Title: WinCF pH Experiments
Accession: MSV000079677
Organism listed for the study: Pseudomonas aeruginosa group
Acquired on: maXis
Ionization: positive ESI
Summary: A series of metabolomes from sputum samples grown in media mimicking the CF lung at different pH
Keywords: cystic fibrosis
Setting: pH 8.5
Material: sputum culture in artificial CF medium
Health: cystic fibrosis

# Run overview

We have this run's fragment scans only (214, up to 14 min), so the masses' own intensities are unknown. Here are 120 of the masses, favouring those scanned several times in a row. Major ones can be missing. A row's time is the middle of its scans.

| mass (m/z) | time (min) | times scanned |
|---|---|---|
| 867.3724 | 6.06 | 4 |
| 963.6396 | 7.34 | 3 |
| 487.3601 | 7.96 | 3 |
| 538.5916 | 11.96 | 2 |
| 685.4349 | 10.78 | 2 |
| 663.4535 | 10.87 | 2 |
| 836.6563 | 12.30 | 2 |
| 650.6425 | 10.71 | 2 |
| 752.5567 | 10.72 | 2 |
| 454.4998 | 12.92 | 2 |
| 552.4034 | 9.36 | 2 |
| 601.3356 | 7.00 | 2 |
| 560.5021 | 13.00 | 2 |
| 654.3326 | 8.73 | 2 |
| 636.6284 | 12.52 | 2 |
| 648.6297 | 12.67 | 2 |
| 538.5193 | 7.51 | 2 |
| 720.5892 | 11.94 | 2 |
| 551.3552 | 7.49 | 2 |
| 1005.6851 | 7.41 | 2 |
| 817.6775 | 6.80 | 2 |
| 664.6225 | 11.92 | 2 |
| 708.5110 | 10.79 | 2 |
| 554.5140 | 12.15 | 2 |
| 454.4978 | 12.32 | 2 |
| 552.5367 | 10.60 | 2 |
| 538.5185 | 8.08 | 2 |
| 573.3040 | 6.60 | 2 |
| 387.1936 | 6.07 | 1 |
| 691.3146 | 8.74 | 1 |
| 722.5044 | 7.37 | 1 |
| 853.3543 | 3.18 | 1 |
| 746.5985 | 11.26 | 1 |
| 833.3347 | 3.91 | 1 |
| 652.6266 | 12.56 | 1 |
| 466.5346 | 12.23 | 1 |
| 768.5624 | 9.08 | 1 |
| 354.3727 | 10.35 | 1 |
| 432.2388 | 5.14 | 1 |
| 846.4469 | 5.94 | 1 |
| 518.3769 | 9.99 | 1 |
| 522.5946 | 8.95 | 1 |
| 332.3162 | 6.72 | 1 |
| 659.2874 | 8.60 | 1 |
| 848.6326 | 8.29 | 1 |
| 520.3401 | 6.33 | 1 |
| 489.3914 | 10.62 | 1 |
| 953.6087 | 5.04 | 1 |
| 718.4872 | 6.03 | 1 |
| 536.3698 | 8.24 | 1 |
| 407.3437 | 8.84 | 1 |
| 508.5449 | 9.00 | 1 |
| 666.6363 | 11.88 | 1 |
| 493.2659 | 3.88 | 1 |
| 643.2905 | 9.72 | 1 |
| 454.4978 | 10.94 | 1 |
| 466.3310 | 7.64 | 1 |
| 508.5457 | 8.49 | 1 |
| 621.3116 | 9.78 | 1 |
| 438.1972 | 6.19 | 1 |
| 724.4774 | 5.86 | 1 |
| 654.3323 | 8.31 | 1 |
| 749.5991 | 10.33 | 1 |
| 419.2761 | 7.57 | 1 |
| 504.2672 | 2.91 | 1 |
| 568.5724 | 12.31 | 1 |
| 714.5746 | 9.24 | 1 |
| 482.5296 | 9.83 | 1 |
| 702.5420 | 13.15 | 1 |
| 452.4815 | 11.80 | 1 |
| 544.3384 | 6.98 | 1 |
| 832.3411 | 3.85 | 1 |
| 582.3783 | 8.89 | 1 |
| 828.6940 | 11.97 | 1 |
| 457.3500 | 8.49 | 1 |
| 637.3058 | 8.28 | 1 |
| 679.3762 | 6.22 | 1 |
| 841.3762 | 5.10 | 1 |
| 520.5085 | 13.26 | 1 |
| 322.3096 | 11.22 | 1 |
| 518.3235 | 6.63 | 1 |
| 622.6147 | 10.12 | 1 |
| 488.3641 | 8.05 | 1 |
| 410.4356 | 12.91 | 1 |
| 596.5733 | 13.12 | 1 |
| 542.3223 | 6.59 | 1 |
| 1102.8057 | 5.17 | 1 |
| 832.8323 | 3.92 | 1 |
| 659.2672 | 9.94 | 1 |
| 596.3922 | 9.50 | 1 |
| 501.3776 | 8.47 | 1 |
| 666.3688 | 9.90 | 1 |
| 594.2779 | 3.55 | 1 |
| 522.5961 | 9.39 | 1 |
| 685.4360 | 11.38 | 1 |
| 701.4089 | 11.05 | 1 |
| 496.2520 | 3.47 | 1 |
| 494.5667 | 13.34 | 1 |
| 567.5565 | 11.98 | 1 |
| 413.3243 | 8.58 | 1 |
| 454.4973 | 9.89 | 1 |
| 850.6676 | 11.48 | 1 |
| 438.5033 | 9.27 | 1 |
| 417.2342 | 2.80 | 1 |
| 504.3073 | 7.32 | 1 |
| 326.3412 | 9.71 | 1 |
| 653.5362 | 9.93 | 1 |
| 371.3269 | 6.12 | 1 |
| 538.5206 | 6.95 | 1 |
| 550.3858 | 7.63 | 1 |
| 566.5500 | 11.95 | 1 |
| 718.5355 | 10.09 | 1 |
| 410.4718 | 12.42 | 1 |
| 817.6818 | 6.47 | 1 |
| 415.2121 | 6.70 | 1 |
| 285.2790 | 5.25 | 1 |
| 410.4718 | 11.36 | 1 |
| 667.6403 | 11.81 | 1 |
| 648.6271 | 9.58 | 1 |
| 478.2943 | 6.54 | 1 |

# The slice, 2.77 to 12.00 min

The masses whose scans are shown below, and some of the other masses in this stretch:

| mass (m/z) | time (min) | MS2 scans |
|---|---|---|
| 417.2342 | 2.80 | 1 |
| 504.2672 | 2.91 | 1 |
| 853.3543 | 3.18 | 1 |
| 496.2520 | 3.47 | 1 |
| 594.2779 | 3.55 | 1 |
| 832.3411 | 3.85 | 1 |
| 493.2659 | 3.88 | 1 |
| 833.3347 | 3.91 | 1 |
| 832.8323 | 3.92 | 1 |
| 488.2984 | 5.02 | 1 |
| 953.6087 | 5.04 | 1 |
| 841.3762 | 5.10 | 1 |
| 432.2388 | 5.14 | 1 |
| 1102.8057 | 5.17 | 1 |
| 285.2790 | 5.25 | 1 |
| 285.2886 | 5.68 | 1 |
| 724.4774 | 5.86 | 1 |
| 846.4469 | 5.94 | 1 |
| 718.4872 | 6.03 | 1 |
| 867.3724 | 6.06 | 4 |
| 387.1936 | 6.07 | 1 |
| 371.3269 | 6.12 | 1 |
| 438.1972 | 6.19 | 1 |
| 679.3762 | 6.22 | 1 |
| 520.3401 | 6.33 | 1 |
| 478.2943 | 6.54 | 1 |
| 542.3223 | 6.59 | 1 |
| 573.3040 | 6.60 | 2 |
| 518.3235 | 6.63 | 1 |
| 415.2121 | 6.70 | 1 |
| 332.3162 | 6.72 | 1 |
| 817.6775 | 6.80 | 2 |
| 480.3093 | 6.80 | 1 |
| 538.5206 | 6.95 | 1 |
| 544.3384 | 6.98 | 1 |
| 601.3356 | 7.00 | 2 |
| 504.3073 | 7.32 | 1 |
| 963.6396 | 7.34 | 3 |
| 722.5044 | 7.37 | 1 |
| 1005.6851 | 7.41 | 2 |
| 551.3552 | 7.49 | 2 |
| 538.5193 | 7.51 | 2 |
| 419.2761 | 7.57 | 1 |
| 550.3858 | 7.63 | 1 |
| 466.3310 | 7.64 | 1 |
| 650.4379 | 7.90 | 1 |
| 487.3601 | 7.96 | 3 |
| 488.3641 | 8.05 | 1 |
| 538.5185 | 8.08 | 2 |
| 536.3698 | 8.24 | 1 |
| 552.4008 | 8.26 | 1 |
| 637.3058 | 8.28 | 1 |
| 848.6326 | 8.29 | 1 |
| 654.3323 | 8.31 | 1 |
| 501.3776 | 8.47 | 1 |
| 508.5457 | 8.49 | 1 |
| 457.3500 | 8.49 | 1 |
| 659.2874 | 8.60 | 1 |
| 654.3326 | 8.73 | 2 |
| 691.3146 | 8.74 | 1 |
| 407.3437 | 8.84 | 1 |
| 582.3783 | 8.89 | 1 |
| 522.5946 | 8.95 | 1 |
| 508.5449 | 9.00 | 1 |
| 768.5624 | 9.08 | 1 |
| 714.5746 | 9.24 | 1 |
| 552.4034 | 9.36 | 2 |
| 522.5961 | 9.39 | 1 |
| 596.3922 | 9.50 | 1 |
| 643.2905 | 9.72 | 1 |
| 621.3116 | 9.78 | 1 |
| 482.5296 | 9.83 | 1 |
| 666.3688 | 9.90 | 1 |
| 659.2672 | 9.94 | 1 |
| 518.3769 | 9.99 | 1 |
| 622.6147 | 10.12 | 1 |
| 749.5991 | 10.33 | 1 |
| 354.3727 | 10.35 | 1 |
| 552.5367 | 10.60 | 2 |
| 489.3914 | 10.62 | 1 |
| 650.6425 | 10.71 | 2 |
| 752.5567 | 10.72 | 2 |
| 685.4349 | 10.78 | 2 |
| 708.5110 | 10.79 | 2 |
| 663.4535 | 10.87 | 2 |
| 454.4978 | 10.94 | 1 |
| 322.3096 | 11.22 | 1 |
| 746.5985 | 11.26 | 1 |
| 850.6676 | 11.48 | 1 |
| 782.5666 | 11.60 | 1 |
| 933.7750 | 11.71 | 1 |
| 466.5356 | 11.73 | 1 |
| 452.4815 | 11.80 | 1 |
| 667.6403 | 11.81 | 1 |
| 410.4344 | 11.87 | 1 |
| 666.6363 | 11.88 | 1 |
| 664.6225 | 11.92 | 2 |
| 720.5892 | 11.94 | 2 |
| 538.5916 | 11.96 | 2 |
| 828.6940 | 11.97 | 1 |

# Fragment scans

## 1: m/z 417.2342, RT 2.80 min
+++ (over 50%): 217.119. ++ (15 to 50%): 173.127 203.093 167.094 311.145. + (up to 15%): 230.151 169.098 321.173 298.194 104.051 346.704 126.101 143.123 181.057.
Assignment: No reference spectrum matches. No formula scored well.

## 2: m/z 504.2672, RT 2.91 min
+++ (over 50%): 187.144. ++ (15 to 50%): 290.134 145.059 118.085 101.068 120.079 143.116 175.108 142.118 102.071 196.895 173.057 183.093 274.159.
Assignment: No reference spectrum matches. No formula scored well. By mass alone: 118.085 C5H12NO2+.

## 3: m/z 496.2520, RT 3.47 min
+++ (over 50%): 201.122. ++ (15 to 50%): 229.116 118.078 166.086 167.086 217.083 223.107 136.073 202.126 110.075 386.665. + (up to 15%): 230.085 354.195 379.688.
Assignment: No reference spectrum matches. No formula scored well. By mass alone: 167.086 C13H11+.

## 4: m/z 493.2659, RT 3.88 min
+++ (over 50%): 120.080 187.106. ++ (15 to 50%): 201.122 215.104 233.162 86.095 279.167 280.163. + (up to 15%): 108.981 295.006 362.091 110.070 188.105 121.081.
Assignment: Best ion formula, uncertain: C24H37N4O7+.

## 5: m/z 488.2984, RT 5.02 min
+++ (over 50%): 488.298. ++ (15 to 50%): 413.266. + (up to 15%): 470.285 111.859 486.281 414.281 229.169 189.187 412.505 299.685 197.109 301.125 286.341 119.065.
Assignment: Best ion formula, uncertain: C26H43NNaO6+.

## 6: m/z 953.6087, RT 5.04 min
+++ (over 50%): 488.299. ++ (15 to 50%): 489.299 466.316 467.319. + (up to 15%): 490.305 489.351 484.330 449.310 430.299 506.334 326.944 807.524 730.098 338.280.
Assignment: Composition C52H86N2NaO12+; not identified further. (p = 1.00). Class: Steroids and steroid derivatives.
Peak assignments:
- 338.280 = C22H37NNa+
- 467.319 = C23H47O9+

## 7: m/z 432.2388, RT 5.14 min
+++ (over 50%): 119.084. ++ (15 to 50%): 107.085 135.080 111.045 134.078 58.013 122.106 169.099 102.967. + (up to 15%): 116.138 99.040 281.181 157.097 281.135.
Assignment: Composition C24H34NO6+; not identified further. This scan alone may not settle the call. Much of the strong signal is not assigned to this ion.

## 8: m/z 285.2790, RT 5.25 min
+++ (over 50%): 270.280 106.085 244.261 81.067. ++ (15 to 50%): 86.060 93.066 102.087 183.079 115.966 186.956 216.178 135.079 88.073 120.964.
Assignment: Best ion formula, uncertain: C18H37O2+. Much of the strong signal is not assigned to this ion.

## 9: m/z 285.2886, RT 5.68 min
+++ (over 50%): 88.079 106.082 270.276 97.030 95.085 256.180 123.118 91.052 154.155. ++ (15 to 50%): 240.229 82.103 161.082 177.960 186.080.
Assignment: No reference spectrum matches. No formula scored well.

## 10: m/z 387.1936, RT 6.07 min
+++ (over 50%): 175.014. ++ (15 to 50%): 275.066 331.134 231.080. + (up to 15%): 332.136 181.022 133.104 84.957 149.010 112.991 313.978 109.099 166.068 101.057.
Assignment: [M+H]+ of C21H26N2O5; a weak lead is C#CCCCCC(=O)NC(=O)CC(NC(=O)CCc1ccc(C)cc1)C(=O)O or something close to it. This scan alone may not settle the call. (p = 0.69).
Peak assignments:
- 275.066 = C13H11N2O5+
Ranked candidates for C21H26N2O5 [M+H]+:
- 0.27 C#CCCCCC(=O)NC(=O)CC(NC(=O)CCc1ccc(C)cc1)C(=O)O
- 0.73 none of these

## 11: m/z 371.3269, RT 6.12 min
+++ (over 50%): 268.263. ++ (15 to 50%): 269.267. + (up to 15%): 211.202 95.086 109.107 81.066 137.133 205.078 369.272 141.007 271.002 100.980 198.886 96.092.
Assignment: Composition C21H43N2O3+; not identified further. This scan alone may not settle the call. (p = 0.97).
Peak assignments:
- 95.086 = C7H11+
- 268.263 = C17H34NO+

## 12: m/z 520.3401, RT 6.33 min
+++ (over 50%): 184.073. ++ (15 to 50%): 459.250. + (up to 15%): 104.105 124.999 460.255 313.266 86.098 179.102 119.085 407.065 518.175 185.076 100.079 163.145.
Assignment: Tentatively the lipid LPC 18:2 (C26H50NO7P, [M+H]+). (p = 0.58).
Peak assignments:
- 119.085 = C9H11+
- 124.999 = C2H6O4P+
- 460.255 = C23H41O7P+•

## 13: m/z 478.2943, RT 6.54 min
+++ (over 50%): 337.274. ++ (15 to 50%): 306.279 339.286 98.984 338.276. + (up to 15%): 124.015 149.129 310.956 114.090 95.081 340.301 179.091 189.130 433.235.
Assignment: Level 3: LPE 18:2 | C23H44NO7P | [M+H]+. Double-bond position and branching are not determined.
Peak assignments:
- 98.984 = H4O4P+
- 114.090 = C6H12NO+
- 124.015 = C2H7NO3P+
- 306.279 = C20H36NO+
- 337.274 = C21H37O3+
- 433.235 = C21H38O7P+

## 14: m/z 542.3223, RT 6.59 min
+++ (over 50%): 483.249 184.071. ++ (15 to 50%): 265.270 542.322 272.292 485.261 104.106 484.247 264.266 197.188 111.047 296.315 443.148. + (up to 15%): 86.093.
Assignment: Best ion formula, uncertain: C28H49NO7P+. This scan alone may not settle the call.

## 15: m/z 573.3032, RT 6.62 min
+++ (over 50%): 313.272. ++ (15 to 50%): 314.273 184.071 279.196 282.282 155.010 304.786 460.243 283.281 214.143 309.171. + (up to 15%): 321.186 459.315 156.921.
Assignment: Composition C25H50O12P+; not identified further. This scan alone may not settle the call.

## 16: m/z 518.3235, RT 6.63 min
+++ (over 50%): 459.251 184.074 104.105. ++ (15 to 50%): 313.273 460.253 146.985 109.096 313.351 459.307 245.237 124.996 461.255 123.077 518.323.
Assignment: Best ion formula, uncertain: C24H50NNaO7P+.

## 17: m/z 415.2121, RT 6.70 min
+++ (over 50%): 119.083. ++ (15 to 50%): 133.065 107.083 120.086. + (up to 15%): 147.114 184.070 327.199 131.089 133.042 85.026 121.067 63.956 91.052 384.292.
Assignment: Composition C24H31O6+; not identified further. Much of the strong signal is not assigned to this ion.

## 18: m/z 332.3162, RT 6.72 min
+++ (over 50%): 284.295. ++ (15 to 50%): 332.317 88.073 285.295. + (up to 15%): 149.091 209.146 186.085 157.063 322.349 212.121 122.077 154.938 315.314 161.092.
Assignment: Best ion formula, uncertain: C19H42NO3+. (p = 0.80).
Peak assignments:
- 284.295 = C18H38NO+
- 332.317 = C19H42NO3+ precursor

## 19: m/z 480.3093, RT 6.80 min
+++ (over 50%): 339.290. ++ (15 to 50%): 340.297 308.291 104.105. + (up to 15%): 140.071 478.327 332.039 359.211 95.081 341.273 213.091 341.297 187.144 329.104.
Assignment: [M+H]+ of LPE 18:1, C23H46NO7P (rule-based lipid annotation).
Peak assignments:
- 140.071 = C7H10NO2+
- 213.091 = C14H13O2+
- 339.290 = C21H39O3+

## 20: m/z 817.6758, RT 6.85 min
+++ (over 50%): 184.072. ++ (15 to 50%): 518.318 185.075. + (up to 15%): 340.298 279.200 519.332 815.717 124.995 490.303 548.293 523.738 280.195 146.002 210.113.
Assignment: Best ion formula, uncertain: C46H94N2O7P+. This scan alone may not settle the call.

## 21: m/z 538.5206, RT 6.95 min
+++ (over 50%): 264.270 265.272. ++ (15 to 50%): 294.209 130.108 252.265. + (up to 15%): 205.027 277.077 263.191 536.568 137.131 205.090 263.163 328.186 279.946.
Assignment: Composition C34H68NO3+; not identified further. This scan alone may not settle the call. Much of the strong signal is not assigned to this ion.

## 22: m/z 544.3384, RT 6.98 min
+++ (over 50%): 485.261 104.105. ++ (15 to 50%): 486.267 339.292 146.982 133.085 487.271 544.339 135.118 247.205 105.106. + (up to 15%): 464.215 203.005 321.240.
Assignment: C26H52NNaO7P+; most likely C26H52NO7P as [M+Na]+. No structure assigned. This scan alone may not settle the call. (p = 0.72).
Peak assignments:
- 146.982 = C2H5NaO4P+
- 247.205 = C17H27O+
- 339.292 = C24H37N+•
- 485.261 = C23H43NaO7P+
- 544.339 = C26H52NNaO7P+ precursor

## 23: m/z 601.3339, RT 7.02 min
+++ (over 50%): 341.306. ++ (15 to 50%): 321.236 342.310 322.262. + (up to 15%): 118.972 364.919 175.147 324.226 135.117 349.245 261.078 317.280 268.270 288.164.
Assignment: Best ion formula, uncertain: C27H54O12P+. This scan alone may not settle the call.

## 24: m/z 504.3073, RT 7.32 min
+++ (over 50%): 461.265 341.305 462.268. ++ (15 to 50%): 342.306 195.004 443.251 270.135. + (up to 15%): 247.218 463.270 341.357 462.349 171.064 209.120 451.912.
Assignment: Likely the lipid LPE 18:0 (C23H48NO7P, [M+Na]+). (p = 0.82).
Peak assignments:
- 171.064 = C8H11O4+
- 209.120 = C15H15N+•
- 341.305 = C21H41O3+
- 443.251 = C21H41NaO6P+
- 461.265 = C21H43NaO7P+

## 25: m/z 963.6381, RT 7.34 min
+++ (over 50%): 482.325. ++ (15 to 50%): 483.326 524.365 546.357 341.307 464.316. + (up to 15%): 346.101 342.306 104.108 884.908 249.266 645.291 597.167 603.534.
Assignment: Elutes with scan 24, and the two masses fit one molecule, C23H48NO7P, as [M+Na]+ there and [2M+H]+ here. That would make the ion C46H97N2O14P2+.

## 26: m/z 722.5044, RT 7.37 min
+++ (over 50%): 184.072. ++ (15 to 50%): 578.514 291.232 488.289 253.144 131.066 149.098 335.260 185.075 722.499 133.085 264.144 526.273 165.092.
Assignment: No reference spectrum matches. No formula scored well. By mass alone: 165.092 C10H13O2+.

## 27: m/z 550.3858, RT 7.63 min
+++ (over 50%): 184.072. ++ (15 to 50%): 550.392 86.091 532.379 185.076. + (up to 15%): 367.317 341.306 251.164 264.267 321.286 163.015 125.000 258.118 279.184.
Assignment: C28H57NO7P+; most likely C28H56NO7P as [M+H]+. No structure assigned. (p = 0.74). Class: Glycerophospholipids.
Peak assignments:
- 125.000 = C2H6O4P+
- 163.015 = C5H8O4P+
- 251.164 = C15H23O3+
- 264.267 = C18H34N+
- 341.306 = C21H41O3+
- 550.392 = C28H57NO7P+ precursor

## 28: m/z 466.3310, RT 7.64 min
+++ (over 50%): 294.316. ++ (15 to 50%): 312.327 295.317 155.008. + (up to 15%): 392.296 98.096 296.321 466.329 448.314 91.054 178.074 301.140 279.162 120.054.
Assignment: Tentatively the lipid LPE O-18:1 (C23H48NO6P, [M+H]+). (p = 0.63).
Peak assignments:
- 91.054 = C7H7+
- 98.096 = C6H12N+
- 294.316 = C20H40N+
- 312.327 = C20H42NO+
- 466.329 = C23H49NO6P+ precursor

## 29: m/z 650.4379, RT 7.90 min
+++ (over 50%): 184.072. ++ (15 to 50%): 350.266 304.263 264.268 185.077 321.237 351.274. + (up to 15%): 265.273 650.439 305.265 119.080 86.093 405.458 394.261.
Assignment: Likely the lipid PC 25:1;O (C33H64NO9P, [M+H]+). (p = 0.75).
Peak assignments:
- 264.268 = C18H34N+
- 304.263 = C20H34NO+
- 351.274 = C18H39O6+
- 650.439 = C33H65NO9P+ precursor

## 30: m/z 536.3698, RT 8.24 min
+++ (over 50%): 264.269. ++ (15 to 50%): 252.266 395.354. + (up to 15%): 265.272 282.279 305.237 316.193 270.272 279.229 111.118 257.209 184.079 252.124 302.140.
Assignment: Best ion formula, uncertain: C27H55NO7P+. This scan alone may not settle the call. (p = 0.82).
Peak assignments:
- 252.124 = C13H18NO4+
- 264.269 = C18H34N+
- 282.279 = C18H36NO+
- 395.354 = C25H47O3+

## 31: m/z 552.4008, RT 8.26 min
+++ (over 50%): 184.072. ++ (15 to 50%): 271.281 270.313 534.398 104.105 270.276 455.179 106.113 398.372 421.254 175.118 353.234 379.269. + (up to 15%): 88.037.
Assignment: Composition C28H59NO7P+; not identified further. This scan alone may not settle the call.

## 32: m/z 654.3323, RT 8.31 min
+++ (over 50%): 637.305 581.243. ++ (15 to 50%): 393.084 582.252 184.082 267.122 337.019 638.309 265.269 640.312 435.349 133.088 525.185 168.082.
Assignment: Best ion formula, uncertain: C33H54NO8P2+. The call may need more than this one scan. (p = 0.56).
Peak assignments:
- 267.122 = C14H19O5+
- 393.084 = C15H23O8P2+
- 581.243 = C29H43O8P2+
- 582.252 = C29H44O8P2+•
- 637.305 = C33H51O8P2+
- 640.312 = C32H52NO8P2+

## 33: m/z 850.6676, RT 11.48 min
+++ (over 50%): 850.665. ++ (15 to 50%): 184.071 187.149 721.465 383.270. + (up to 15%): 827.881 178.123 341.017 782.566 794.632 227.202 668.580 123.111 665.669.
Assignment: Best ion formula, uncertain: C48H94NNaO7P+. Another ion of the same compound would help confirm this.

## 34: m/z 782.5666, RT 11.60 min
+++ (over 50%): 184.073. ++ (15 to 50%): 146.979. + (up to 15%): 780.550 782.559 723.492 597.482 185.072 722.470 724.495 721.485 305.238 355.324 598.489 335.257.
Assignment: Best ion formula, uncertain: C44H81NO8P+. (p = 0.70). Class: Glycerophospholipids.
Peak assignments:
- 597.482 = C32H70O7P+
- 723.492 = C41H72O8P+
- 724.495 = C40H71NO8P+
- 782.559 = C44H81NO8P+ precursor

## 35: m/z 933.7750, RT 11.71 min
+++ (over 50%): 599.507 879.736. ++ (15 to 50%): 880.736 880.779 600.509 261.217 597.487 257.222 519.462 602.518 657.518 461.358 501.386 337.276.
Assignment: Best ion formula, uncertain: C57H105O9+. This scan alone may not settle the call.

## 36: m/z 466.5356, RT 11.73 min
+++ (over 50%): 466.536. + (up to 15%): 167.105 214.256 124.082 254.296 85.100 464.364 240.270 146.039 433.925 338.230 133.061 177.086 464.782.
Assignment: Best ion formula, uncertain: C32H68N+.

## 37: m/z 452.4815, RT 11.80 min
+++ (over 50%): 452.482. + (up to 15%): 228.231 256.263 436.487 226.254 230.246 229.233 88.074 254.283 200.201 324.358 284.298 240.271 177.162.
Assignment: Best ion formula, uncertain: C30H62NO+.

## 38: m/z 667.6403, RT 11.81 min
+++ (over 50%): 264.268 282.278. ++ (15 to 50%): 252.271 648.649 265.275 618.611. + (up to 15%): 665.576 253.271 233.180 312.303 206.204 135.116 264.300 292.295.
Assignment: Best ion formula, uncertain: C42H84NO4+. The selected precursor is its M+1 isotope peak. (p = 0.71)

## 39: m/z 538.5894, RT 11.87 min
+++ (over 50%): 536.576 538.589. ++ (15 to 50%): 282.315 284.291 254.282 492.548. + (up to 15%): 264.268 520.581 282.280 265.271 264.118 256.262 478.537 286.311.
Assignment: Best ion formula, uncertain: C36H76NO+. This scan alone may not settle the call.

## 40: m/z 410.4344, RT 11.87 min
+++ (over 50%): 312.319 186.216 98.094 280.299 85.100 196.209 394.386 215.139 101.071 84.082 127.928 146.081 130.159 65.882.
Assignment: Best ion formula, uncertain: C27H56NO+. This scan alone may not settle the call.

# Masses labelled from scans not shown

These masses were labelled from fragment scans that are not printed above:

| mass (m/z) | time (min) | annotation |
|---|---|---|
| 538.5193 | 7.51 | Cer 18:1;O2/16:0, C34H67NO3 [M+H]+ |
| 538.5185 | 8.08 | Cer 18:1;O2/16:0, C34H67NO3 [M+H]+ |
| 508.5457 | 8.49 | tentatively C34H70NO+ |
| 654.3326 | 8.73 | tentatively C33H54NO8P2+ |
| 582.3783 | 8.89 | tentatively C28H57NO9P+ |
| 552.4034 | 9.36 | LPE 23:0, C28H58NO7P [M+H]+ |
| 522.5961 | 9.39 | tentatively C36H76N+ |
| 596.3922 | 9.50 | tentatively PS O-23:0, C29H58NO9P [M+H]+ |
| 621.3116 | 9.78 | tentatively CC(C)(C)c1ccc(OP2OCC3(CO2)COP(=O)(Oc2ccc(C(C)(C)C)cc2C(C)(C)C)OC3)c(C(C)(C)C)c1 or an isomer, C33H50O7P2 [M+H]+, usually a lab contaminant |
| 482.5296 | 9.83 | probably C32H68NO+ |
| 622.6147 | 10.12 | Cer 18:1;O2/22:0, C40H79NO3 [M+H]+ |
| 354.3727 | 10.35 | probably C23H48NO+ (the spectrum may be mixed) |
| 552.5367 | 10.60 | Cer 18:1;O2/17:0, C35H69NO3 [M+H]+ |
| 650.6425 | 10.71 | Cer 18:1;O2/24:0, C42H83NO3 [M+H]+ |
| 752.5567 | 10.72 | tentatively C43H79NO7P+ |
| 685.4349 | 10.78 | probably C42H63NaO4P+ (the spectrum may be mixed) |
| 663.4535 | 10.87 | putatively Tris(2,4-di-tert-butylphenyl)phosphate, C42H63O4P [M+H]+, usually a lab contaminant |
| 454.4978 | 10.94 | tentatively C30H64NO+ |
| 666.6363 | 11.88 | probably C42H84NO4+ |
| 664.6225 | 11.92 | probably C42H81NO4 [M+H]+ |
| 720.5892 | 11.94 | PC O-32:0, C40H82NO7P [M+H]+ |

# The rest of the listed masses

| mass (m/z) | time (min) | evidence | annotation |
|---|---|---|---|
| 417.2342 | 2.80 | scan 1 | not assigned |
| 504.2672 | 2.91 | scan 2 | not assigned |
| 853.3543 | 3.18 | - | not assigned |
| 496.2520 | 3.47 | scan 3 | not assigned |
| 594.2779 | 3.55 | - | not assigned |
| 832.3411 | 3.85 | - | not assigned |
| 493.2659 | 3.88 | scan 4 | tentatively C24H37N4O7+ |
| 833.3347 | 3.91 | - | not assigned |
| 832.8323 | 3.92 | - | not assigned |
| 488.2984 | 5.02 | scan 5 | tentatively C26H43NNaO6+ |
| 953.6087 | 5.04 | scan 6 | C52H86N2NaO12+ |
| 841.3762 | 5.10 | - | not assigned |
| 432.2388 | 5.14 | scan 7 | probably C24H34NO6+ (the spectrum may be mixed) |
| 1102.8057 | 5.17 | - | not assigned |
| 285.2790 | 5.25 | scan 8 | tentatively C18H37O2+ (the spectrum may be mixed) |
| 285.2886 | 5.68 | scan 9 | not assigned |
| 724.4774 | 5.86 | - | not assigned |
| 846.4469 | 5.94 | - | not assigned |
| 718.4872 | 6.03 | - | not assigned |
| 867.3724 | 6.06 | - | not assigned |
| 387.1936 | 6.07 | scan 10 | tentatively C#CCCCCC(=O)NC(=O)CC(NC(=O)CCc1ccc(C)cc1)C(=O)O or an isomer, C21H26N2O5 [M+H]+ |
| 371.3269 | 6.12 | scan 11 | probably C21H43N2O3+ |
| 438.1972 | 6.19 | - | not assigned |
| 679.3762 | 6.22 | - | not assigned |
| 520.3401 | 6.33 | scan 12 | tentatively LPC 18:2, C26H50NO7P [M+H]+ |
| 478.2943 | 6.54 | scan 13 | LPE 18:2, C23H44NO7P [M+H]+ |
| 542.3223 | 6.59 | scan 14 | tentatively C28H49NO7P+ |
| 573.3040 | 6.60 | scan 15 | probably C25H50O12P+ |
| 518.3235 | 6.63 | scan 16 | tentatively C24H50NNaO7P+ |
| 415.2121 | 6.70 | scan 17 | probably C24H31O6+ (the spectrum may be mixed) |
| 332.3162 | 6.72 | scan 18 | tentatively C19H42NO3+ |
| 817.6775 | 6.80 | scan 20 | tentatively C46H94N2O7P+ |
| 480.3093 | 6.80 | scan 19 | LPE 18:1, C23H46NO7P [M+H]+ |
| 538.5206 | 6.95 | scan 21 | probably C34H68NO3+ (the spectrum may be mixed) |
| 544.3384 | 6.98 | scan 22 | probably C26H52NO7P [M+Na]+ |
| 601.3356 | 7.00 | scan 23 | tentatively C27H54O12P+ |
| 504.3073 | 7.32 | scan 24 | likely LPE 18:0, C23H48NO7P [M+Na]+ |
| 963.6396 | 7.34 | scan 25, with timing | probably [2M+H]+ of the molecule that gives 504.3073 (likely LPE 18:0) |
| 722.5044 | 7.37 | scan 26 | not assigned |
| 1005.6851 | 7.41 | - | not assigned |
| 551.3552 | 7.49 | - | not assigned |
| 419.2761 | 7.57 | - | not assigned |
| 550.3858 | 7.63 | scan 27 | probably C28H56NO7P [M+H]+ |
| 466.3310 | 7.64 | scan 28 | tentatively LPE O-18:1, C23H48NO6P [M+H]+ |
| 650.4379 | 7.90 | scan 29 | likely PC 25:1;O, C33H64NO9P [M+H]+ |
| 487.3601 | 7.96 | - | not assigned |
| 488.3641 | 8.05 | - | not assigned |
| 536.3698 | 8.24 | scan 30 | tentatively C27H55NO7P+ |
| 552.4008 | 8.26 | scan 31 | probably C28H59NO7P+ |
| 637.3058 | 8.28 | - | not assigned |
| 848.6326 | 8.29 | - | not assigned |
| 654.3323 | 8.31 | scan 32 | tentatively C33H54NO8P2+ |
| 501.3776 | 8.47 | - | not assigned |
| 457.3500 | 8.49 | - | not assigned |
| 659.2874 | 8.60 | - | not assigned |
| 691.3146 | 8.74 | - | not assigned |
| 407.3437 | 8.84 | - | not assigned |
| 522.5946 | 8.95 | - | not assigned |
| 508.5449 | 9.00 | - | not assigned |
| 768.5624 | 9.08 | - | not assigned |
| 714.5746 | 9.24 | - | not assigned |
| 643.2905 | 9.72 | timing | probably [M+Na]+ of the molecule that gives 621.3116 (C33H50O7P2), usually a lab contaminant |
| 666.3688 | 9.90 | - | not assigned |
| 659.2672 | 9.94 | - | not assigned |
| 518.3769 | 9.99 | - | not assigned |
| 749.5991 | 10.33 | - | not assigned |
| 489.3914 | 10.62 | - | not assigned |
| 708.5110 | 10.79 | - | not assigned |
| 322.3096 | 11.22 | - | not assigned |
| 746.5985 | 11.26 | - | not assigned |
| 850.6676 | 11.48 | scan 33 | tentatively C48H94NNaO7P+ |
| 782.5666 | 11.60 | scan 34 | tentatively C44H81NO8P+ |
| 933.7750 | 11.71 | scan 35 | tentatively C57H105O9+ |
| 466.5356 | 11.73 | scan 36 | tentatively C32H68N+ |
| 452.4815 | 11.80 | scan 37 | tentatively C30H62NO+ |
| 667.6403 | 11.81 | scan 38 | perhaps an isotope peak of C42H84NO4+ |
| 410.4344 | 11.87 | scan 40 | tentatively C27H56NO+ |
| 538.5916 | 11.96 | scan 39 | tentatively C36H76NO+ |
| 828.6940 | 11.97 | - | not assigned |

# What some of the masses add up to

- At 7.32 min, 2 masses probably come from one molecule, likely LPE 18:0 (C23H48NO7P): 504.3073 [M+Na]+ and 963.6396 [2M+H]+.
- At 9.78 min, 2 masses probably come from one molecule, tentatively CC(C)(C)c1ccc(OP2OCC3(CO2)COP(=O)(Oc2ccc(C(C)(C)C)cc2C(C)(C)C)OC3)c(C(C)(C)C)c1 or an isomer (C33H50O7P2), usually a lab contaminant: 621.3116 [M+H]+ and 643.2905 [M+Na]+.